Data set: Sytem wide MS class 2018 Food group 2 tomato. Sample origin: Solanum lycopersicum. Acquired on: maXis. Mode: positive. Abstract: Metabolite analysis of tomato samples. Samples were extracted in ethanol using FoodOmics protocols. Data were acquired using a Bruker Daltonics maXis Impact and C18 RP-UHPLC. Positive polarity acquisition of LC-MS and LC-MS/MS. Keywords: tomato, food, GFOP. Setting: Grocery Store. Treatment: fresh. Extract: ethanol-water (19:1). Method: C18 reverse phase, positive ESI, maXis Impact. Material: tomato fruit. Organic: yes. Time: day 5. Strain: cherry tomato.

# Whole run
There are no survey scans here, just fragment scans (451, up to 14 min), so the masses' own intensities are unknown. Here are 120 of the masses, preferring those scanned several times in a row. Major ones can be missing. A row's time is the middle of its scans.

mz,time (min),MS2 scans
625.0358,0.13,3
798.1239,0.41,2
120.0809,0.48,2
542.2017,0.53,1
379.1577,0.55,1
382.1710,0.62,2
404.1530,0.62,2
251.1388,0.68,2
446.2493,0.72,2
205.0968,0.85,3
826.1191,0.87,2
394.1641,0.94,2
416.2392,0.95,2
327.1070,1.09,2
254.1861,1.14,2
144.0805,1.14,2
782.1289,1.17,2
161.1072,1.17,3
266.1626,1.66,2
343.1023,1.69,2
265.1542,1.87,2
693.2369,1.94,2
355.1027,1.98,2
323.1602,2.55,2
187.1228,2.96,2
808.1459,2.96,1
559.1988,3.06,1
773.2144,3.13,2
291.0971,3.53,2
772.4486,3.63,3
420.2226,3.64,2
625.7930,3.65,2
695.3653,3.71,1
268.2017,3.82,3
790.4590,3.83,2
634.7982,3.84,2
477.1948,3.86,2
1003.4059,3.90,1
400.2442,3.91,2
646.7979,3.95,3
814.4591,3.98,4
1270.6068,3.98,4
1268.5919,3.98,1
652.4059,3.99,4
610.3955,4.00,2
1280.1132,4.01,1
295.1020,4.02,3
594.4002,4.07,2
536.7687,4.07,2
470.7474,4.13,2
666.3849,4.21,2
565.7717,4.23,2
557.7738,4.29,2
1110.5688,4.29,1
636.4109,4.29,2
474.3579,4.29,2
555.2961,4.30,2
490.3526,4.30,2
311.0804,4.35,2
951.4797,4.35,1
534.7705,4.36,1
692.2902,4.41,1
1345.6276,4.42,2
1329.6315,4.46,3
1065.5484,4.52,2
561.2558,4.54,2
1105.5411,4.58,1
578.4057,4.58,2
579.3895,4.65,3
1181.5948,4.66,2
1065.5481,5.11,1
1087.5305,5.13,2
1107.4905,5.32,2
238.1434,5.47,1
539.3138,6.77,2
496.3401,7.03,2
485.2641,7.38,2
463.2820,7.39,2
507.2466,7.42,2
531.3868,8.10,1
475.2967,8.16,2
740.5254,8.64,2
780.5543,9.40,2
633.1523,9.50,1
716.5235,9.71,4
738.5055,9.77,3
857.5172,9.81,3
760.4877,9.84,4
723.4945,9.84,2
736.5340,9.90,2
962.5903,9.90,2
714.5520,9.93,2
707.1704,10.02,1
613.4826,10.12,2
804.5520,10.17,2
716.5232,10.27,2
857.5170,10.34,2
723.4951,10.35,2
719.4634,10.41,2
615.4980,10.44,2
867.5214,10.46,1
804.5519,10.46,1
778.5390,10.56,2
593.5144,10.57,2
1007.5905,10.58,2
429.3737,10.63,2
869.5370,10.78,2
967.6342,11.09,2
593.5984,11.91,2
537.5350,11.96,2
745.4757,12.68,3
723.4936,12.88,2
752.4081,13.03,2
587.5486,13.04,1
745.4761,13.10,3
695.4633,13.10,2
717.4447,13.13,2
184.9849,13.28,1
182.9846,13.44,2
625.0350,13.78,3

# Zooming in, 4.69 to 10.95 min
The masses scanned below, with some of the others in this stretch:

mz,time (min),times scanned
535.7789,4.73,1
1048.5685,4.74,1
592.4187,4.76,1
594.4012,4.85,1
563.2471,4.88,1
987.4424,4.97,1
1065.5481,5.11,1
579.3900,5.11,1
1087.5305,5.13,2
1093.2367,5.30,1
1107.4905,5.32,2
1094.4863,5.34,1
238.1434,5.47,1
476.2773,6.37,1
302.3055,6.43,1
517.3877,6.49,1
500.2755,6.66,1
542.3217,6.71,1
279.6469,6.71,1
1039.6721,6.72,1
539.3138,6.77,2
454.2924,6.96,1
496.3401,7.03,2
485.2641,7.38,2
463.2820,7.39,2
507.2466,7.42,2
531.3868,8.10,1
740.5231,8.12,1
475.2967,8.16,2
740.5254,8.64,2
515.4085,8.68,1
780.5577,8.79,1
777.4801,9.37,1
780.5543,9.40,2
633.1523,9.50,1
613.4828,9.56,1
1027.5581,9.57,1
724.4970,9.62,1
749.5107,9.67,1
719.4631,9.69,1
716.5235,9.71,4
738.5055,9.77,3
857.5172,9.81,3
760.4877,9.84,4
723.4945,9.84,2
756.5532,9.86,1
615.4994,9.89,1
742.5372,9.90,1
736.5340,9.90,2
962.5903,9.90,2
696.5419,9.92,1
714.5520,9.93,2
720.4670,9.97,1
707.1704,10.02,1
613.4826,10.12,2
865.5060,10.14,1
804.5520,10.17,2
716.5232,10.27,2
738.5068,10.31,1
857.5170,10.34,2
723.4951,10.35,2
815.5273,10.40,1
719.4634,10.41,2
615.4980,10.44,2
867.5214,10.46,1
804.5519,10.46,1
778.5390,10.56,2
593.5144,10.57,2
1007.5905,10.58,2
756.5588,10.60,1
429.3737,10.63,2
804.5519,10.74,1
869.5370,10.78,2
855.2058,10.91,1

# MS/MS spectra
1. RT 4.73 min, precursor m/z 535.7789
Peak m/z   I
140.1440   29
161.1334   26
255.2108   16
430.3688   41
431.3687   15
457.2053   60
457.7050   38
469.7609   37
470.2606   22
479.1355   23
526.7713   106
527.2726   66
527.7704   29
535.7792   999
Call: Low-mass fragments fit 140.1440 C9H18N+. No confident formula. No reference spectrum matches.

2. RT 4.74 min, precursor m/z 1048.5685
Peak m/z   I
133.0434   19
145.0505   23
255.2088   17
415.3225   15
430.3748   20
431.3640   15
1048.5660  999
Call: Ion formula C51H86NO21+; adduct and structure open. This scan alone may not settle the call.

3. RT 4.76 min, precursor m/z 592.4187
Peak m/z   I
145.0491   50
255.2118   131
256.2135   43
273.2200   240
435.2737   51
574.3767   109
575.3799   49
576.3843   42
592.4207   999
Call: Tentative composition C34H58NO7+. This scan alone may not settle the call. (p = 0.83).
Assigned peaks: 145.0491 C6H9O4+; 255.2118 C19H27+; 273.2200 C19H29O+; 435.2737 C25H39O6+; 592.4207 precursor

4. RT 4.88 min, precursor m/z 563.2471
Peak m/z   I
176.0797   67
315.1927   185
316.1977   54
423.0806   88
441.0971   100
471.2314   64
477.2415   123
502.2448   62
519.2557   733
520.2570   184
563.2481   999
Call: Tentative composition C27H40NaO11+. This scan alone may not settle the call. (p = 0.76).
Assigned peaks: 315.1927 C18H28NaO3+; 519.2557 C26H40NaO9+; 563.2481 precursor

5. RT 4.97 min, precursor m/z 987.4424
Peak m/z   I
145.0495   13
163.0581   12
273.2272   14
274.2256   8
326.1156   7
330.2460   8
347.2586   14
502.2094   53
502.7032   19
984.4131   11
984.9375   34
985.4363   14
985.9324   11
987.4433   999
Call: Ion formula C45H72NaO22+; adduct and structure open. Another ion of the same compound would help confirm this.

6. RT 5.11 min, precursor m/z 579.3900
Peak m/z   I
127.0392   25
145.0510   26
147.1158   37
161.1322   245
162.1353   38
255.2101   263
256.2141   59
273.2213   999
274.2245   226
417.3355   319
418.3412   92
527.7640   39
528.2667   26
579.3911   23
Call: [M+H]+ of C33H54O8; probably Timosaponin a1, CC1CCC2(OC1)OC1CC3C4CCC5CC(OC6OC(CO)C(O)C(O)C6O)CCC5(C)C4CCC3(C)C1C2C or a near isomer. (p = 0.72).
Assigned peaks: 161.1322 C12H17+; 255.2101 C19H27+; 273.2213 C19H29O+; 417.3355 C27H45O3+; 579.3911 precursor
Candidates, with the chance of each: Timosaponin a1, CC1CCC2(OC1)OC1CC3C4CCC5CC(OC6OC(CO)C(O)C(O)C6O)CCC5(C)C4CCC3(C)C1C2C as [M+H]+: 0.10; Asparagoside B, CC(CCC1(O)OC2CC3C4CCC5CC(O)CCC5(C)C4CCC3(C)C2C1C)COC1OC(CO)C(O)C(O)C1O as [M+H-H2O]+: 0.07; none of these: 0.83

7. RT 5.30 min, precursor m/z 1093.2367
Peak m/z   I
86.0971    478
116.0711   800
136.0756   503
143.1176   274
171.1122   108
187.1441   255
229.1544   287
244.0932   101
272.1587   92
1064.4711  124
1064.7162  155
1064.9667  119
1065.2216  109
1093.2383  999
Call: Low-mass fragments fit 136.0756 C8H10NO+, 116.0711 C5H10NO2+, 86.0971 C5H12N+. Often a marker: 136.0756 (tyrosine immonium), 86.0971 (leucine or isoleucine immonium); isomers are possible. No confident formula. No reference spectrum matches.

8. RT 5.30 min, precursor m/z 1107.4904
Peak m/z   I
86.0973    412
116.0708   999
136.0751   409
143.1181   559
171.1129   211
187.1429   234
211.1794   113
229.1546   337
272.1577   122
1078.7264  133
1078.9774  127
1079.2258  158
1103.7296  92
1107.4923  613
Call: Low-mass fragments fit 143.1181 C7H15N2O+, 116.0708 C5H10NO2+, 86.0973 C5H12N+. Often a marker: 86.0973 (leucine or isoleucine immonium); isomers are possible. No confident formula. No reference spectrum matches.

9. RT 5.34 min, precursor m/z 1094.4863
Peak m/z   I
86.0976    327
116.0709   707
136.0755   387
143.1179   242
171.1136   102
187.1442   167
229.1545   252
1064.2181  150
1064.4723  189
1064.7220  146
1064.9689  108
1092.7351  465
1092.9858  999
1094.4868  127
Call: Mass differences fit CH2O to 1064.4723. Low-mass fragments fit 143.1179 C7H15N2O+, 116.0709 C5H10NO2+. No confident formula. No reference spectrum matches.

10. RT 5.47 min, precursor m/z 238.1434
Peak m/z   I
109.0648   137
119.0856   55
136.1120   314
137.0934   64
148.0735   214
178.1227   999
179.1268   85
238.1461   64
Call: Ion C13H20NO3+, likely [M+H]+ of C13H19NO3; structure open. (p = 0.86).
Assigned peaks: 109.0648 C7H9O+; 119.0856 C9H11+; 136.1120 C9H14N+; 178.1227 C11H16NO+; 238.1461 precursor

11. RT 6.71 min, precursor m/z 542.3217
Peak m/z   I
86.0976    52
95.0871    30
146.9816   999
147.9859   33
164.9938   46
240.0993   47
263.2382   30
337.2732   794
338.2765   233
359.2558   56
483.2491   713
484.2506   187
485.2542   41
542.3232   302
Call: Ion C26H50NNaO7P+, likely [M+Na]+ of C26H50NO7P; structure open. (p = 1.00).
Assigned peaks: 146.9816 C2H5NaO4P+; 337.2732 C21H37O3+; 483.2491 C23H41NaO7P+; 542.3232 precursor

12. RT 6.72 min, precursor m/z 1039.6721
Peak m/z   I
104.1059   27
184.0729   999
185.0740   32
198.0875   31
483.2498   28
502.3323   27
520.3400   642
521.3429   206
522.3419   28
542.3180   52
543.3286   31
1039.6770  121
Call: Comes out with scan 11, and the two masses fit one molecule, C26H50NO7P, as [M+Na]+ there and [2M+H]+ here. That would make the ion C52H101N2O14P2+.
Assigned peaks: 184.0729 C5H15NO4P+; 1039.6770 precursor

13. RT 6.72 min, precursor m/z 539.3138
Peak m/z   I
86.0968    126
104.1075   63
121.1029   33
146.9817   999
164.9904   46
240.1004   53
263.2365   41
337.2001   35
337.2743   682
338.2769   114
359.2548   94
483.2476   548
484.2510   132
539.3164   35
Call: Low-mass fragments fit 104.1075 C5H14NO+, 86.0968 C5H12N+. No confident formula. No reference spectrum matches.

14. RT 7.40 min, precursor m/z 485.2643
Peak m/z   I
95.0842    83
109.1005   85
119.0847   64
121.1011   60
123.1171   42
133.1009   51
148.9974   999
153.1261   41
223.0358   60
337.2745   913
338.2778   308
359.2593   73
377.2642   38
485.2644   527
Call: [M+Na]+ of C23H43O7P; a weak lead is CCCCCC=CCC=CCCCCCCCC(=O)OCC(O)COP(=O)(O)OCC or something close to it. (p = 0.52).
Assigned peaks: 109.1005 C8H13+; 119.0847 C9H11+; 121.1011 C9H13+; 123.1171 C9H15+; 133.1009 C10H13+; 148.9974 C2H7NaO4P+; 337.2745 C21H37O3+; 485.2644 precursor
Candidates for C23H43O7P [M+Na]+, with the chance of each: CCCCCC=CCC=CCCCCCCCC(=O)OCC(O)COP(=O)(O)OCC: 0.35; CCCCCC=CCC=CCCCCCCCC(=O)OCC(O)COP(=O)(OC)OC (in silico): 0.07; none of these: 0.58

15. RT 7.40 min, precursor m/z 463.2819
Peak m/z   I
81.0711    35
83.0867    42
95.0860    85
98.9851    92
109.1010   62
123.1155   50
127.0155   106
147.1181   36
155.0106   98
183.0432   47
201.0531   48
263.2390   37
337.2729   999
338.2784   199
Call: Elutes with scan 14, and together they fit one molecule, C23H43O7P, as [M+Na]+ there and [M+H]+ here. [M+H]+ of C23H43O7P; a weak lead is CCCCCC=CCC=CCCCCCCCC(=O)OCC(O)COP(=O)(O)OCC or something close to it. (p = 0.53). Likely class: Glycerophospholipids.
Assigned peaks: 95.0860 C7H11+; 109.1010 C8H13+; 127.0155 C2H8O4P+; 155.0106 C3H8O5P+; 183.0432 C12H7O2+; 201.0531 C5H14O6P+; 337.2729 C21H37O3+
Candidates for C23H43O7P [M+H]+, with the chance of each: CCCCCC=CCC=CCCCCCCCC(=O)OCC(O)COP(=O)(O)OCC: 0.41; CCCCCC=CCC=CCCCCCCCC(=O)OC(CO)COP(=O)(O)OCC (in silico): 0.05; none of these: 0.54

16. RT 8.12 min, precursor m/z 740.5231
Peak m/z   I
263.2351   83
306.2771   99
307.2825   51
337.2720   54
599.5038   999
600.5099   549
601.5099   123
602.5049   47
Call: Fragments are those of a phosphatidylethanolamine. Mass fits PE 36:4, C41H74NO8P, as [M+H]+. Sum composition; the individual chains are not resolved.
Assigned peaks: 306.2771 C20H36NO+; 337.2720 C21H37O3+; 599.5038 C39H67O4+; 600.5099 C35H71NO4P+

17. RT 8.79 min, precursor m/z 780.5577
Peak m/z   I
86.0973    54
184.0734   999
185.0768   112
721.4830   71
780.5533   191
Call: Ion C44H79NO8P+, likely [M+H]+ of C44H78NO8P; structure open. (p = 0.98).
Assigned peaks: 86.0973 C5H12N+; 184.0734 C5H15NO4P+; 721.4830 C41H70O8P+; 780.5533 precursor

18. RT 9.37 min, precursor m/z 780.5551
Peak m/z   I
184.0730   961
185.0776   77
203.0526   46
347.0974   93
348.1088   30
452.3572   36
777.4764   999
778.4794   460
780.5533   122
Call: phosphatidylcholine; PC 36:5; C44H78NO8P; [M+H]+. Sum composition; the individual chains are not resolved.
Assigned peaks: 184.0730 C5H15NO4P+; 780.5533 precursor

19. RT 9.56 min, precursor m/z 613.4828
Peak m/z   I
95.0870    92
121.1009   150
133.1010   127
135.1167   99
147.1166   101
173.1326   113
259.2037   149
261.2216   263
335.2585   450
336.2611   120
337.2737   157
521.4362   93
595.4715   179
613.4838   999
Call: Ion formula C39H65O5+; adduct and structure open. (p = 1.00). Likely class: Glycerolipids.
Assigned peaks: 121.1009 C9H13+; 133.1010 C10H13+; 135.1167 C10H15+; 147.1166 C11H15+; 173.1326 C13H17+; 261.2216 C18H29O+; 335.2585 C21H35O3+; 337.2737 C21H37O3+; 521.4362 C36H57O2+; 595.4715 C39H63O4+; 613.4838 precursor

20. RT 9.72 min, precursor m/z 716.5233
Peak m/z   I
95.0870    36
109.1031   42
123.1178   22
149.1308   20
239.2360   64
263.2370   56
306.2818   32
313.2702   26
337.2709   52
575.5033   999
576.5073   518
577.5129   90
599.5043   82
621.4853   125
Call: Fragments are those of a phosphatidylethanolamine. Mass fits PE 34:2, C39H74NO8P, as [M+H]+. Only the total of carbons and double bonds is known.
Assigned peaks: 239.2360 C16H31O+; 263.2370 C18H31O+; 575.5033 C37H67O4+; 621.4853 C34H70O7P+

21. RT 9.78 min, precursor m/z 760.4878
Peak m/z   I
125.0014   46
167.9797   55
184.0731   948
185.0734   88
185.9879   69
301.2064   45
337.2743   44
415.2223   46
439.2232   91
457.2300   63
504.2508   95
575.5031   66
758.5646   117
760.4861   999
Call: Level 4: C43H71NO8P+.
Assigned peaks: 184.0731 C5H15NO4P+; 337.2743 C21H37O3+; 415.2223 C21H36O6P+; 439.2232 C23H36O6P+; 504.2508 C27H39NO6P+; 575.5031 C37H67O4+; 760.4861 precursor

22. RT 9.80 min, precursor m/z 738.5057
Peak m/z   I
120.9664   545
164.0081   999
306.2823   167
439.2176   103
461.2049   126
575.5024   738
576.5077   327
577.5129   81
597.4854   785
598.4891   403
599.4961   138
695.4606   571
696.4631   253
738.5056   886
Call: Comes out with scan 20, and together they fit one molecule, C39H74NO8P, as [M+H]+ there and [M+Na]+ here. That would make the ion C39H74NNaO8P+.
Assigned peaks: 164.0081 C2H8NNaO4P+; 598.4891 C37H67NaO4+•; 695.4606 C37H69NaO8P+; 738.5056 precursor

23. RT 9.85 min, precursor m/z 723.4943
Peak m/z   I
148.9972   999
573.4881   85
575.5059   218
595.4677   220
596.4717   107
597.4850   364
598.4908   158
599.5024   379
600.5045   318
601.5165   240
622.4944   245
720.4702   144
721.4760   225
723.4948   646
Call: [M+Na]+ of C39H73O8P; a weak lead is CCCCCC=CCC=CCCCCCCCC(=O)OCC(COP(=O)(O)OCC)OC(=O)CCCCCCCCCCCCCCC or something close to it. (p = 0.52).
Assigned peaks: 148.9972 C2H7NaO4P+; 575.5059 C37H67O4+; 599.5024 C37H68NaO4+; 601.5165 C37H70NaO4+; 723.4948 precursor

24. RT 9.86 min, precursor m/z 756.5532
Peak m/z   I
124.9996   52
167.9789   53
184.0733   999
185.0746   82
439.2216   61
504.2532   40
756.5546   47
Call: Level 3: PC 34:3 | C42H78NO8P | [M+H]+.
Assigned peaks: 124.9996 C2H6O4P+; 184.0733 C5H15NO4P+; 756.5546 precursor

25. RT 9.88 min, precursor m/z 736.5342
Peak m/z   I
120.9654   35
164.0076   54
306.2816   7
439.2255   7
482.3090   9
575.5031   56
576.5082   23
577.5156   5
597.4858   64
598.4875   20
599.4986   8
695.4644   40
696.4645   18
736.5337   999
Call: Tentative composition C40H75NNaO9+. This scan alone may not settle the call. (p = 0.73).
Assigned peaks: 164.0076 C6H5NaO4+•; 599.4986 C37H68NaO4+; 736.5337 precursor

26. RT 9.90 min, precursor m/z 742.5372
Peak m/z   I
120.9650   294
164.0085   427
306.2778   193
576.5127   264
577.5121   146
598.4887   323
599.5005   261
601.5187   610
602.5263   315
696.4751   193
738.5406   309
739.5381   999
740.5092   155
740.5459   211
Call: PE 36:3, C41H76NO8P, [M+H]+; phosphatidylethanolamine by its class-specific fragments.
Assigned peaks: 306.2778 C20H36NO+; 599.5005 C39H67O4+; 601.5187 C39H69O4+; 602.5263 C35H73NO4P+; 696.4751 C39H69O8P+•

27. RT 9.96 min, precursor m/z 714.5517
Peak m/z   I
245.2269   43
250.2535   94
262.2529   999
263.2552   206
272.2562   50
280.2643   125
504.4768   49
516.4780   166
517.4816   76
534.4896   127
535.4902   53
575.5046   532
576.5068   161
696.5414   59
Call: A weak lead: HexCer 34:2;O3, C40H75NO9, [M+H]+. (p = 0.54).
Assigned peaks: 245.2269 C18H29+; 250.2535 C17H32N+; 262.2529 C18H32N+; 280.2643 C18H34NO+; 504.4768 C33H62NO2+; 516.4780 C34H62NO2+; 534.4896 C34H64NO3+; 575.5046 C37H67O4+; 696.5414 C40H74NO8+

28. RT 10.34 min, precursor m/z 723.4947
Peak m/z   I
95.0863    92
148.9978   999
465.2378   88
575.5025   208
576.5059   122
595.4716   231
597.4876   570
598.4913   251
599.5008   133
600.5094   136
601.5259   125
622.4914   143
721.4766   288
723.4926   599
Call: [M+Na]+ of C39H73O8P; a weak lead is CCCCCC=CCC=CCCCCCCCC(=O)OCC(COP(=O)(O)OCC)OC(=O)CCCCCCCCCCCCCCC or something close to it. (p = 0.52). Likely class: Glycerophospholipids.
Assigned peaks: 95.0863 C7H11+; 148.9978 C2H7NaO4P+; 465.2378 C23H39NaO6P+; 599.5008 C37H68NaO4+; 723.4926 precursor

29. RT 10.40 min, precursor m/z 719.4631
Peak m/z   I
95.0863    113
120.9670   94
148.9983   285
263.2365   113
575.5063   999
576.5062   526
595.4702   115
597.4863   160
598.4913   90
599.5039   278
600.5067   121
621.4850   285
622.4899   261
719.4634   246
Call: Tentative composition C39H69NaO8P+.

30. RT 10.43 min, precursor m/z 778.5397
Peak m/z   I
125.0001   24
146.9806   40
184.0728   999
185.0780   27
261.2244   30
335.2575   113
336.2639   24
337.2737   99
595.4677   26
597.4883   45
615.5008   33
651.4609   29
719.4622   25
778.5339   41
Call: Likely the lipid PC 36:6 (C44H76NO8P, [M+H]+). This scan alone may not settle the call. (p = 0.76).
Assigned peaks: 184.0728 C5H15NO4P+; 335.2575 C21H35O3+; 337.2737 C21H37O3+; 597.4883 C39H65O4+; 778.5339 precursor

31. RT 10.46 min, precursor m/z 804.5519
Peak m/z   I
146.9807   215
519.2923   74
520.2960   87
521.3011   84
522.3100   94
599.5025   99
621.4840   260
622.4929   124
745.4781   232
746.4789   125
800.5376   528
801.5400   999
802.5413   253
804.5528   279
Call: Ion formula C44H80NNaO8P+; adduct and structure open. Some main peaks are unassigned, so the spectrum may be mixed.

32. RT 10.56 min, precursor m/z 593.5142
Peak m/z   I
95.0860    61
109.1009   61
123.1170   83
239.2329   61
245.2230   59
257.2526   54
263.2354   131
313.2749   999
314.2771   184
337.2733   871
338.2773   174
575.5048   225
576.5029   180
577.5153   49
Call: Tentative composition C37H69O5+.
Assigned peaks: 95.0860 C7H11+; 109.1009 C8H13+; 123.1170 C9H15+; 263.2354 C18H31O+; 313.2749 C19H37O3+; 337.2733 C21H37O3+; 575.5048 C37H67O4+

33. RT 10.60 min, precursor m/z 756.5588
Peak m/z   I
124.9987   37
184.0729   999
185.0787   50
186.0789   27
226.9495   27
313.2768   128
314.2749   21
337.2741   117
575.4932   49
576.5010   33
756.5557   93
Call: Ion C42H79NO8P+, likely [M+H]+ of C42H78NO8P; structure open. (p = 0.95).
Assigned peaks: 184.0729 C5H15NO4P+; 313.2768 C22H35N+•; 337.2741 C21H37O3+; 756.5557 precursor

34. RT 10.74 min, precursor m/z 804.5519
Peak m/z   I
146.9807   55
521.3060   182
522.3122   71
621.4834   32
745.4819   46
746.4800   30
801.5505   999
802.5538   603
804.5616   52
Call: Tentative composition C44H80NNaO8P+. The call may need more than this one scan. Some main peaks are unassigned, so the spectrum may be mixed.

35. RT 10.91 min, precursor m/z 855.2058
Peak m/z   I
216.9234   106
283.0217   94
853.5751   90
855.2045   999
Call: Likely siloxane background ion. This scan alone may not settle the call. (p = 0.93)

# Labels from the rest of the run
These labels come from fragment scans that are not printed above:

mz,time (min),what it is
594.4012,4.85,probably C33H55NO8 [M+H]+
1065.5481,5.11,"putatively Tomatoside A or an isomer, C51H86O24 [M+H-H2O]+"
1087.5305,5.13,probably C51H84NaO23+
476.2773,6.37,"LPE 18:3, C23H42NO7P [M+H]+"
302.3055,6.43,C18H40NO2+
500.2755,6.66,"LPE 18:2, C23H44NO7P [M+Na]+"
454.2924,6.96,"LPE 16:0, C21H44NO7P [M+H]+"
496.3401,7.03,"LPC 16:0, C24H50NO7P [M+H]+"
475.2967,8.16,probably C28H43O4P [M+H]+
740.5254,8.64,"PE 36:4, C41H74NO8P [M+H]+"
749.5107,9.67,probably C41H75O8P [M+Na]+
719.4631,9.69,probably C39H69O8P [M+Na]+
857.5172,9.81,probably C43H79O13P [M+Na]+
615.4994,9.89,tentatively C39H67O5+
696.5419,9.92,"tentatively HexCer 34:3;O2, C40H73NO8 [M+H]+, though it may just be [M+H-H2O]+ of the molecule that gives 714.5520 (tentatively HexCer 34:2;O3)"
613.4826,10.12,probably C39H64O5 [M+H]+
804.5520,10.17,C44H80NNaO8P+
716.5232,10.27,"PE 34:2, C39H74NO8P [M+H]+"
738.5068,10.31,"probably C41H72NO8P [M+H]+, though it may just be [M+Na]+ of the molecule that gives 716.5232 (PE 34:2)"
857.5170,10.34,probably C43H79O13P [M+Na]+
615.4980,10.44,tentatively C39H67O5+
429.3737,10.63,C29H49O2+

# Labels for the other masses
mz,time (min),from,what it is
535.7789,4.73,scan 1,unknown
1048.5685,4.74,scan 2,probably C51H86NO21+
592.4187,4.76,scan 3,tentatively C34H58NO7+
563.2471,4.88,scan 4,tentatively C27H40NaO11+
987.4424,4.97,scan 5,probably C45H72NaO22+
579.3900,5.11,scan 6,"likely Timosaponin a1 or an isomer, C33H54O8 [M+H]+"
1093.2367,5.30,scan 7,unknown
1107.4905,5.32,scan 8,unknown
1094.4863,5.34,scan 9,unknown
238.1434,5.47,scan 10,probably C13H19NO3 [M+H]+
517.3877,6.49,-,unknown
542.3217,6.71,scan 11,probably C26H50NO7P [M+Na]+
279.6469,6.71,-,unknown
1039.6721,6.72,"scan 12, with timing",probably [2M+H]+ of the molecule that gives 542.3217 (C26H50NO7P)
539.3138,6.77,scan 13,unknown
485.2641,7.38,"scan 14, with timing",probably [M+Na]+ of the molecule that gives 463.2820 (tentatively CCCCCC=CCC=CCCCCCCCC(=O)OCC(O)COP(=O)(O)OCC or an isomer)
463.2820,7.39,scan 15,"tentatively CCCCCC=CCC=CCCCCCCCC(=O)OCC(O)COP(=O)(O)OCC or an isomer, C23H43O7P [M+H]+"
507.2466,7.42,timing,probably [M+2Na-H]+ of the molecule that gives 463.2820 (tentatively CCCCCC=CCC=CCCCCCCCC(=O)OCC(O)COP(=O)(O)OCC or an isomer)
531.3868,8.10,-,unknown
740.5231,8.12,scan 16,"PE 36:4, C41H74NO8P [M+H]+"
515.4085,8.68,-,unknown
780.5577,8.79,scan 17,probably C44H78NO8P [M+H]+
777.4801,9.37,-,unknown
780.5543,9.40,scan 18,"PC 36:5, C44H78NO8P [M+H]+"
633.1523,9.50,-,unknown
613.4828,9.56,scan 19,C39H65O5+
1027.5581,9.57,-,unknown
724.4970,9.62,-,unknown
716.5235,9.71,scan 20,"PE 34:2, C39H74NO8P [M+H]+"
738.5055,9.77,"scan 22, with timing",probably [M+Na]+ of the molecule that gives 716.5235 (PE 34:2)
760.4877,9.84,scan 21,C43H71NO8P+
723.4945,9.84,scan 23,"tentatively CCCCCC=CCC=CCCCCCCCC(=O)OCC(COP(=O)(O)OCC)OC(=O)CCCCCCCCCCCCCCC or an isomer, C39H73O8P [M+Na]+"
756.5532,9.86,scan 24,"PC 34:3, C42H78NO8P [M+H]+"
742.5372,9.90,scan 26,"PE 36:3, C41H76NO8P [M+H]+"
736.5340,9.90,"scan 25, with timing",probably [M+Na]+ of the molecule that gives 714.5520 (tentatively HexCer 34:2;O3)
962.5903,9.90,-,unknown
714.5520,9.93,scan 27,"tentatively HexCer 34:2;O3, C40H75NO9 [M+H]+"
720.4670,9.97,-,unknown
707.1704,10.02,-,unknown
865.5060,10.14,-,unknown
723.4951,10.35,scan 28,"tentatively CCCCCC=CCC=CCCCCCCCC(=O)OCC(COP(=O)(O)OCC)OC(=O)CCCCCCCCCCCCCCC or an isomer, C39H73O8P [M+Na]+"
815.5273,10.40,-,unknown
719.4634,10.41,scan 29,tentatively C39H69NaO8P+
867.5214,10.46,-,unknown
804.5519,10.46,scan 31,probably C44H80NNaO8P+ (the spectrum may be mixed)
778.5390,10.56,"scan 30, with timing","likely PC 36:6, C44H76NO8P [M+H]+, though it may just be [M+Na]+ of the molecule that gives 756.5588 (C42H78NO8P)"
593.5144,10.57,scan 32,tentatively C37H69O5+
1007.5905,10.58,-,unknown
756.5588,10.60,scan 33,probably C42H78NO8P [M+H]+
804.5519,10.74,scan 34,tentatively C44H80NNaO8P+ (the spectrum may be mixed)
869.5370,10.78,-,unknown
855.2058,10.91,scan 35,probably a siloxane background ion

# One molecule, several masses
- At 6.71 min, 2 masses probably come from one molecule, C26H50NO7P: 542.3217 [M+Na]+ and 1039.6721 [2M+H]+.
- At 7.39 min, 3 masses probably come from one molecule, tentatively CCCCCC=CCC=CCCCCCCCC(=O)OCC(O)COP(=O)(O)OCC or an isomer (C23H43O7P): 463.2820 [M+H]+, 485.2641 [M+Na]+ and 507.2466 [M+2Na-H]+.
- At 9.71 min, 2 masses probably come from one molecule, PE 34:2 (C39H74NO8P): 716.5235 [M+H]+ and 738.5055 [M+Na]+.
- At 9.93 min, 2 masses probably come from one molecule, tentatively HexCer 34:2;O3 (C40H75NO9): 714.5520 [M+H]+ and 736.5340 [M+Na]+.